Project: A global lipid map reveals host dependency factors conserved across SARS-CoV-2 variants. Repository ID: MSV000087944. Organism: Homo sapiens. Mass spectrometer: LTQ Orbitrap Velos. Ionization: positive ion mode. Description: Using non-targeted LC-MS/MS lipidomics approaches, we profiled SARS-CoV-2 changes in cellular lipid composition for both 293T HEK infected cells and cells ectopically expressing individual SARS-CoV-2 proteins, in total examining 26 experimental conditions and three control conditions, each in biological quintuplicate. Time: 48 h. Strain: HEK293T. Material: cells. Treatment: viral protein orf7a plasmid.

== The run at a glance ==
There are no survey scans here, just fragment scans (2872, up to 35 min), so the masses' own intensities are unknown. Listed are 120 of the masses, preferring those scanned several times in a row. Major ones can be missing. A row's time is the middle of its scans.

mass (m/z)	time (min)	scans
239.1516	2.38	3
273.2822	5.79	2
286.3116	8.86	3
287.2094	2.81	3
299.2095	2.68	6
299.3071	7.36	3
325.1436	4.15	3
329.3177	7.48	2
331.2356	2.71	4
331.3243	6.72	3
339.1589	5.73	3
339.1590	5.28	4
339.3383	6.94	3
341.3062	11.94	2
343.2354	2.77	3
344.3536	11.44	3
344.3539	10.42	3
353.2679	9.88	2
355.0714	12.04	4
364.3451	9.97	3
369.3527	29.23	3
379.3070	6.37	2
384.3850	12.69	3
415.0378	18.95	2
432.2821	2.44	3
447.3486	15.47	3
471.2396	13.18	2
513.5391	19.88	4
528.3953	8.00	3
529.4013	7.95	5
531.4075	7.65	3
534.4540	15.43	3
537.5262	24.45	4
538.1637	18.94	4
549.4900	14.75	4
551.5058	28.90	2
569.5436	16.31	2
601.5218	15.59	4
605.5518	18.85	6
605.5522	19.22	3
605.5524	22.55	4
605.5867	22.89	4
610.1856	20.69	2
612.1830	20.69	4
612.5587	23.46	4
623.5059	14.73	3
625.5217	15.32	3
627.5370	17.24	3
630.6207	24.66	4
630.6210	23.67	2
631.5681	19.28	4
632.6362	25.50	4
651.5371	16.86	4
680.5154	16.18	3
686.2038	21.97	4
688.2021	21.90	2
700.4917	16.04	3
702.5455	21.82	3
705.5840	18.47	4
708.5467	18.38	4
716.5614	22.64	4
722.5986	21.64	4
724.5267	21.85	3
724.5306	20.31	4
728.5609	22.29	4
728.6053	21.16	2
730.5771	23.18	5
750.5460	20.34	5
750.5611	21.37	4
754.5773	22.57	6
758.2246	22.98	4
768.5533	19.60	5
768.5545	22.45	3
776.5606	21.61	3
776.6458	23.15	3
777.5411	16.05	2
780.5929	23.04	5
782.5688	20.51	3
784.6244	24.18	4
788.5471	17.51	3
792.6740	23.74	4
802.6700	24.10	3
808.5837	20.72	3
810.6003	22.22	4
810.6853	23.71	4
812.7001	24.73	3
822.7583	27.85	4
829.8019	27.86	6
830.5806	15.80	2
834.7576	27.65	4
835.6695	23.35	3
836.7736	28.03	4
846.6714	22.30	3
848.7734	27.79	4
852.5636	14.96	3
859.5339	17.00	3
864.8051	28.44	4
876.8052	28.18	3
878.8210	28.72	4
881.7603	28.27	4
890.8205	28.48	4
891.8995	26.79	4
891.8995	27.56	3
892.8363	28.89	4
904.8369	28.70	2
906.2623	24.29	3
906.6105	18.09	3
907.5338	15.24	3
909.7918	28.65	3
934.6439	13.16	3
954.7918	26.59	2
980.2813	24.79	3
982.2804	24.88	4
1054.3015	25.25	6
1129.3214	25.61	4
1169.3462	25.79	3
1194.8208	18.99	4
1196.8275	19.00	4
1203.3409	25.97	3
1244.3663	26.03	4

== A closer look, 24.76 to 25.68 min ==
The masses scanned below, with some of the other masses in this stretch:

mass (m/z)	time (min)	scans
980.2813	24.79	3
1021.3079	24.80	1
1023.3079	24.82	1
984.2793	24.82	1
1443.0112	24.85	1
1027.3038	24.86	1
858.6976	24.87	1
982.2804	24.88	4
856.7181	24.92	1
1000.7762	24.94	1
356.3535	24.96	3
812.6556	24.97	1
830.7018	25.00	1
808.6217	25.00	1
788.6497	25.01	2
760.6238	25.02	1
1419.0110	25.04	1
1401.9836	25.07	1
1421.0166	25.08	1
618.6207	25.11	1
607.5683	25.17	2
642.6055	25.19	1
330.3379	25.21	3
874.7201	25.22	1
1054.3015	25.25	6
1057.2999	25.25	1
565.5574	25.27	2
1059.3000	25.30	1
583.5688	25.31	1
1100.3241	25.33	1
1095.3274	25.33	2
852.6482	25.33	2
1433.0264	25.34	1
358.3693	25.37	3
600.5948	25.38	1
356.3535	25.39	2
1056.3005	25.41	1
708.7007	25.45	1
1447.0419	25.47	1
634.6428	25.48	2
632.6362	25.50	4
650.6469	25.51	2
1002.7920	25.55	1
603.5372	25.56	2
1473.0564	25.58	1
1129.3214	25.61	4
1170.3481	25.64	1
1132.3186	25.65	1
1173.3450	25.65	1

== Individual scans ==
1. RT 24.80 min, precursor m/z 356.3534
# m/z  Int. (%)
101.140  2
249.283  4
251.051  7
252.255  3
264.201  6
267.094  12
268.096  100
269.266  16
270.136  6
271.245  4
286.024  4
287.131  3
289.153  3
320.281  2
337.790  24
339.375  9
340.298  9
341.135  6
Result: Tentative composition C22H46NO2+. Some main peaks are unassigned, so the spectrum may be mixed.

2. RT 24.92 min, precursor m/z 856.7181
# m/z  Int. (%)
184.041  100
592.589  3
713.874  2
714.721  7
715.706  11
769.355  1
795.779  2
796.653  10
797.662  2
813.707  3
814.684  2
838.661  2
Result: Tentative composition C50H99NO7P+. This scan alone may not settle the call. Confidence 0.72.
Peaks:
184.041 C11H6NO2+

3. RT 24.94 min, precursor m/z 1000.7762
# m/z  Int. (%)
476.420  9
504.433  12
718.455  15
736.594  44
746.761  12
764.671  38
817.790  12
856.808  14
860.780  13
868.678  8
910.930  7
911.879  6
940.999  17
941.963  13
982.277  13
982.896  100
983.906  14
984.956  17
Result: Tentative composition C60H107NO8P+. This scan alone may not settle the call.

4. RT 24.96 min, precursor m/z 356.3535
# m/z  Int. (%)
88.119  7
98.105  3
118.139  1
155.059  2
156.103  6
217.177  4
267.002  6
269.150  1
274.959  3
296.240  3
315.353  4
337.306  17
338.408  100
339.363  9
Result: Tentative composition C22H46NO2+. Some main peaks are unassigned, so the spectrum may be mixed.

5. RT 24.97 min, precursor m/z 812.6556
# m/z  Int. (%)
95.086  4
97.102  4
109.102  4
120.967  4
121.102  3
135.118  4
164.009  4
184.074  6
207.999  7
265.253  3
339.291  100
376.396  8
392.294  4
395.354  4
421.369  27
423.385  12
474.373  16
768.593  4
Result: Likely formula C47H90NO7P ([M+H]+, ion C47H91NO7P+). Confidence 0.98.
Peaks:
97.102 C7H13+
109.102 C8H13+
184.074 C5H15NO4P+
339.291 C21H39O3+
376.396 C26H50N+
395.354 C25H47O3+
421.369 C27H49O3+
423.385 C27H51O3+
474.373 C26H53NO4P+
768.593 C44H83NO7P+

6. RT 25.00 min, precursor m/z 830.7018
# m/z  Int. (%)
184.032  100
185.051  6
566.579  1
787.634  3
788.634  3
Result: A weak lead: PC O-40:1, C48H97NO7P, [M]+. Confidence 0.54.

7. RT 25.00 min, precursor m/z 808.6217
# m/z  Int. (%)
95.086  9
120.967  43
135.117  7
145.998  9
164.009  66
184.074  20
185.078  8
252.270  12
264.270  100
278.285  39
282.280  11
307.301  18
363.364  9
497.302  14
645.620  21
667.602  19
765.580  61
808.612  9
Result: Tentative composition C47H87NO7P+. This scan alone may not settle the call. Confidence 0.76.
Peaks:
95.086 C7H11+
135.117 C10H15+
184.074 C5H15NO4P+
252.270 C17H34N+
264.270 C18H34N+
278.285 C19H36N+
282.280 C18H36NO+
307.301 C21H39O+
363.364 C25H47O+
645.620 C43H81O3+

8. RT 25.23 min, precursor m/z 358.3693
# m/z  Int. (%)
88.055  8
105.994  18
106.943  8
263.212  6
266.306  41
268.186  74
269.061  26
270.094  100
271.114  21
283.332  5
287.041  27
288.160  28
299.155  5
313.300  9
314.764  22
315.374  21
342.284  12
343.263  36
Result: Tentative composition C22H48NO2+. Some main peaks are unassigned, so the spectrum may be mixed.

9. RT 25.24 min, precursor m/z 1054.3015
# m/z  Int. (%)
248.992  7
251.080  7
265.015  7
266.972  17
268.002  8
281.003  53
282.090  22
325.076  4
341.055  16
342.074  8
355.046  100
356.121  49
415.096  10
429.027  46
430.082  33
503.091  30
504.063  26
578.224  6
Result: Likely siloxane background ion. This scan alone may not settle the call. Confidence 0.93.

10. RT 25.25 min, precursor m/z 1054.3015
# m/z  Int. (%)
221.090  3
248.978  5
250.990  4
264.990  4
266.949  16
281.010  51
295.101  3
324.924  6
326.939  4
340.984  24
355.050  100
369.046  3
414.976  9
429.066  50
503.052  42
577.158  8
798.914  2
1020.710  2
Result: Likely siloxane background ion. This scan alone may not settle the call. Confidence 0.93.

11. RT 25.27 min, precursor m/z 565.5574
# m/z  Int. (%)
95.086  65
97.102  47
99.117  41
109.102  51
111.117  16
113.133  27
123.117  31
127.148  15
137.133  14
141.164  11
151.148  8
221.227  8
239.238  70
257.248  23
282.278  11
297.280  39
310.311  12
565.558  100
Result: Tentative composition C37H73O3+. Another ion of the same compound would help confirm this. Confidence 0.73.
Peaks:
95.086 C7H11+
97.102 C7H13+
99.117 C7H15+
109.102 C8H13+
111.117 C8H15+
113.133 C8H17+
123.117 C9H15+
127.148 C9H19+
137.133 C10H17+
141.164 C10H21+
151.148 C11H19+
221.227 C16H29+
239.238 C16H31O+
257.248 C16H33O2+
297.280 C19H37O2+
565.558 C37H73O3+ precursor

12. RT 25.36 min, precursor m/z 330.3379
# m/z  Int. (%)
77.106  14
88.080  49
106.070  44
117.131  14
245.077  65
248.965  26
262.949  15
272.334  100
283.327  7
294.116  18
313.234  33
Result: Tentative composition C20H44NO2+. Some main peaks are unassigned, so the spectrum may be mixed.

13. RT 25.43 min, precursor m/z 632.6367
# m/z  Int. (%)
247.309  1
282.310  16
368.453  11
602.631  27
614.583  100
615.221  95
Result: Composition C42H82NO2+; not identified further. This scan alone may not settle the call. Some main peaks are unassigned, so the spectrum may be mixed.

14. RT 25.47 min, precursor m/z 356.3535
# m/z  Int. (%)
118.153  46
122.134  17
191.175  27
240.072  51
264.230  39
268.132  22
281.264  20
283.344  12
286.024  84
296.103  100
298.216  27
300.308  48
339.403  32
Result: Tentative composition C22H46NO2+. Some main peaks are unassigned, so the spectrum may be mixed.

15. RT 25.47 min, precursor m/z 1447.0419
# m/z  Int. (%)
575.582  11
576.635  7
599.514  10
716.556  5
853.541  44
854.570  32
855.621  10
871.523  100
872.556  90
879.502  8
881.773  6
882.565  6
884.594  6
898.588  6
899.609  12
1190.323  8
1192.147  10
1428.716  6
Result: Tentative composition C79H150NO17P2+. Some main peaks are unassigned, so the spectrum may be mixed.

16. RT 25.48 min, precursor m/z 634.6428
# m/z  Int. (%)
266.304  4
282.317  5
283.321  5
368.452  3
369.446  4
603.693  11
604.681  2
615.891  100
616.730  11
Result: Tentative composition C42H82NO2+. What was isolated is the M+2 isotope of that ion.

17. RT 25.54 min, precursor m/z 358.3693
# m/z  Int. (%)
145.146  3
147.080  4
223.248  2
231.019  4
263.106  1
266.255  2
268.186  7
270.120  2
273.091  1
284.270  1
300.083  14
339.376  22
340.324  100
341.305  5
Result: Composition C22H48NO2+; not identified further.

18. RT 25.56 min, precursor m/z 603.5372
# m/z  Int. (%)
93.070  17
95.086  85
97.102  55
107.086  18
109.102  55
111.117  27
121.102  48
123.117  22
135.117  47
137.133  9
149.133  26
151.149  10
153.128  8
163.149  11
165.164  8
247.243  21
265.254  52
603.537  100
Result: Likely formula C39H72O5 ([M+H-H2O]+, ion C39H71O4+). Confidence 0.96.
Peaks:
93.070 C7H9+
95.086 C7H11+
97.102 C7H13+
107.086 C8H11+
109.102 C8H13+
111.117 C8H15+
121.102 C9H13+
123.117 C9H15+
135.117 C10H15+
137.133 C10H17+
149.133 C11H17+
151.149 C11H19+
153.128 C10H17O+
163.149 C12H19+
165.164 C12H21+
247.243 C18H31+
265.254 C18H33O+
603.537 C39H71O4+ precursor

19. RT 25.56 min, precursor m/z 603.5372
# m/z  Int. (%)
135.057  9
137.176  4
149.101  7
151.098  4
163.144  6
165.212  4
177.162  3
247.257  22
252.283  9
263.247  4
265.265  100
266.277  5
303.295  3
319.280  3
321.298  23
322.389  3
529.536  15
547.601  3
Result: Tentative composition C39H71O4+. This scan alone may not settle the call. Some main peaks are unassigned, so the spectrum may be mixed.

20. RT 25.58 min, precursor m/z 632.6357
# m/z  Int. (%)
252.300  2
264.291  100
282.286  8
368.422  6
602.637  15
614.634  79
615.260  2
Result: Composition C42H82NO2+; not identified further. This scan alone may not settle the call. Some main peaks are unassigned, so the spectrum may be mixed.

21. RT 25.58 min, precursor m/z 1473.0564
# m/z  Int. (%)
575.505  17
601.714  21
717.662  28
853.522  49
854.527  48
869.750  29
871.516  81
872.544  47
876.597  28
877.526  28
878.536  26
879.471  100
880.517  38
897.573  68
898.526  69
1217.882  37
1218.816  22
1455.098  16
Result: Tentative composition C81H152NO17P2+. Some main peaks are unassigned, so the spectrum may be mixed.

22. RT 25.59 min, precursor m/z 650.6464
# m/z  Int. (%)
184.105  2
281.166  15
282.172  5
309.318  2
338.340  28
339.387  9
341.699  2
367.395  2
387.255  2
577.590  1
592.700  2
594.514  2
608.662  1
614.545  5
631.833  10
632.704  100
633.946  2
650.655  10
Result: Tentative composition C42H84NO3+. This scan alone may not settle the call. Some main peaks are unassigned, so the spectrum may be mixed.

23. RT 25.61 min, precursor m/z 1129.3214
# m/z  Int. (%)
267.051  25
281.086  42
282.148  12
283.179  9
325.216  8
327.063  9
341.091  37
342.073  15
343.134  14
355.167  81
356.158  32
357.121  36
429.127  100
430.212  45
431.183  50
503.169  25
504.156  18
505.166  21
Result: Likely siloxane background ion. This scan alone may not settle the call. Confidence 0.93.

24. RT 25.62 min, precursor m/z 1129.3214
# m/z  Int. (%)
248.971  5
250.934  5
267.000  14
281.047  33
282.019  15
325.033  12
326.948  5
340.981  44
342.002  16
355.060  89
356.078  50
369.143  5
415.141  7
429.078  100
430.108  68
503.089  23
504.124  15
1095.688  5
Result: Likely siloxane background ion. This scan alone may not settle the call. Confidence 0.93.

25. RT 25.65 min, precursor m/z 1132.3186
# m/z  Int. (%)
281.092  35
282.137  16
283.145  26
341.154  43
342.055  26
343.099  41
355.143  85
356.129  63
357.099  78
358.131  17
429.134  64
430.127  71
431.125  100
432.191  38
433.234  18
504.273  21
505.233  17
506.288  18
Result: Likely siloxane background ion. This scan alone may not settle the call. Confidence 0.93.

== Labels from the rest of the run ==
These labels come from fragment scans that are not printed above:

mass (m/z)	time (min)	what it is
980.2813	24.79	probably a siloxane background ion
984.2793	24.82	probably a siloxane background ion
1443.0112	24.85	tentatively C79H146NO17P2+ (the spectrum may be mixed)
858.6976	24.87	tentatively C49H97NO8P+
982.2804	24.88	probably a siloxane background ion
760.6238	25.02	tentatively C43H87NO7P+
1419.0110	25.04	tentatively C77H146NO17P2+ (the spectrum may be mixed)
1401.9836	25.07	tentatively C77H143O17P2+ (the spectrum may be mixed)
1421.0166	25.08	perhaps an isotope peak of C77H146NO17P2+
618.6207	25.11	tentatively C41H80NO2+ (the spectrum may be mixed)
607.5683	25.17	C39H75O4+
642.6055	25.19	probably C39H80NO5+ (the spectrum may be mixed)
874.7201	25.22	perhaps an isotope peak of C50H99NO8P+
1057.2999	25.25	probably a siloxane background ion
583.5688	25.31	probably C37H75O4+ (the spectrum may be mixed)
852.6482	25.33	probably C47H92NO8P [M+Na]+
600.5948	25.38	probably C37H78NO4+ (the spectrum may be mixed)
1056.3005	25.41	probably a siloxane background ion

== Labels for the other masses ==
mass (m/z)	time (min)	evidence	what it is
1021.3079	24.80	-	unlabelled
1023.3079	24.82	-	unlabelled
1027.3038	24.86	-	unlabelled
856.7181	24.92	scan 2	tentatively C50H99NO7P+
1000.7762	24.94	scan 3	tentatively C60H107NO8P+
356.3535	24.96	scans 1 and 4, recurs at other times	tentatively C22H46NO2+ (the spectrum may be mixed) (perhaps background, or a peak's tail)
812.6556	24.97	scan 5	probably C47H90NO7P [M+H]+
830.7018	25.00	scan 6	tentatively PC O-40:1, C48H97NO7P [M]+
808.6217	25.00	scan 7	tentatively C47H87NO7P+
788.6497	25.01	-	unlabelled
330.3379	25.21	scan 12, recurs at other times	tentatively C20H44NO2+ (the spectrum may be mixed) (perhaps background, or a peak's tail)
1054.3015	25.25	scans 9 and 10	probably a siloxane background ion
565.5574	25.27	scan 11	tentatively C37H73O3+
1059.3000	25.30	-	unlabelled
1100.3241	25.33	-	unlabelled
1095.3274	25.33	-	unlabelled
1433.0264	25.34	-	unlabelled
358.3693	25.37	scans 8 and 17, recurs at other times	tentatively C22H48NO2+ (the spectrum may be mixed) (perhaps background, or a peak's tail)
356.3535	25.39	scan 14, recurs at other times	tentatively C22H46NO2+ (the spectrum may be mixed) (perhaps background, or a peak's tail)
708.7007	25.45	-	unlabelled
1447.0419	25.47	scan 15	tentatively C79H150NO17P2+ (the spectrum may be mixed)
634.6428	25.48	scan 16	perhaps an isotope peak of C42H82NO2+
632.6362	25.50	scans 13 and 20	probably C42H82NO2+ (the spectrum may be mixed)
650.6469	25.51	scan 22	tentatively C42H84NO3+ (the spectrum may be mixed)
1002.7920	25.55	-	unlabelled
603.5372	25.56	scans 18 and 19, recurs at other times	probably C39H72O5 [M+H-H2O]+ (perhaps background, or a peak's tail)
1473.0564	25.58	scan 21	tentatively C81H152NO17P2+ (the spectrum may be mixed)
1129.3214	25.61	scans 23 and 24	probably a siloxane background ion
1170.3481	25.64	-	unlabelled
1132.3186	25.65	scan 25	probably a siloxane background ion
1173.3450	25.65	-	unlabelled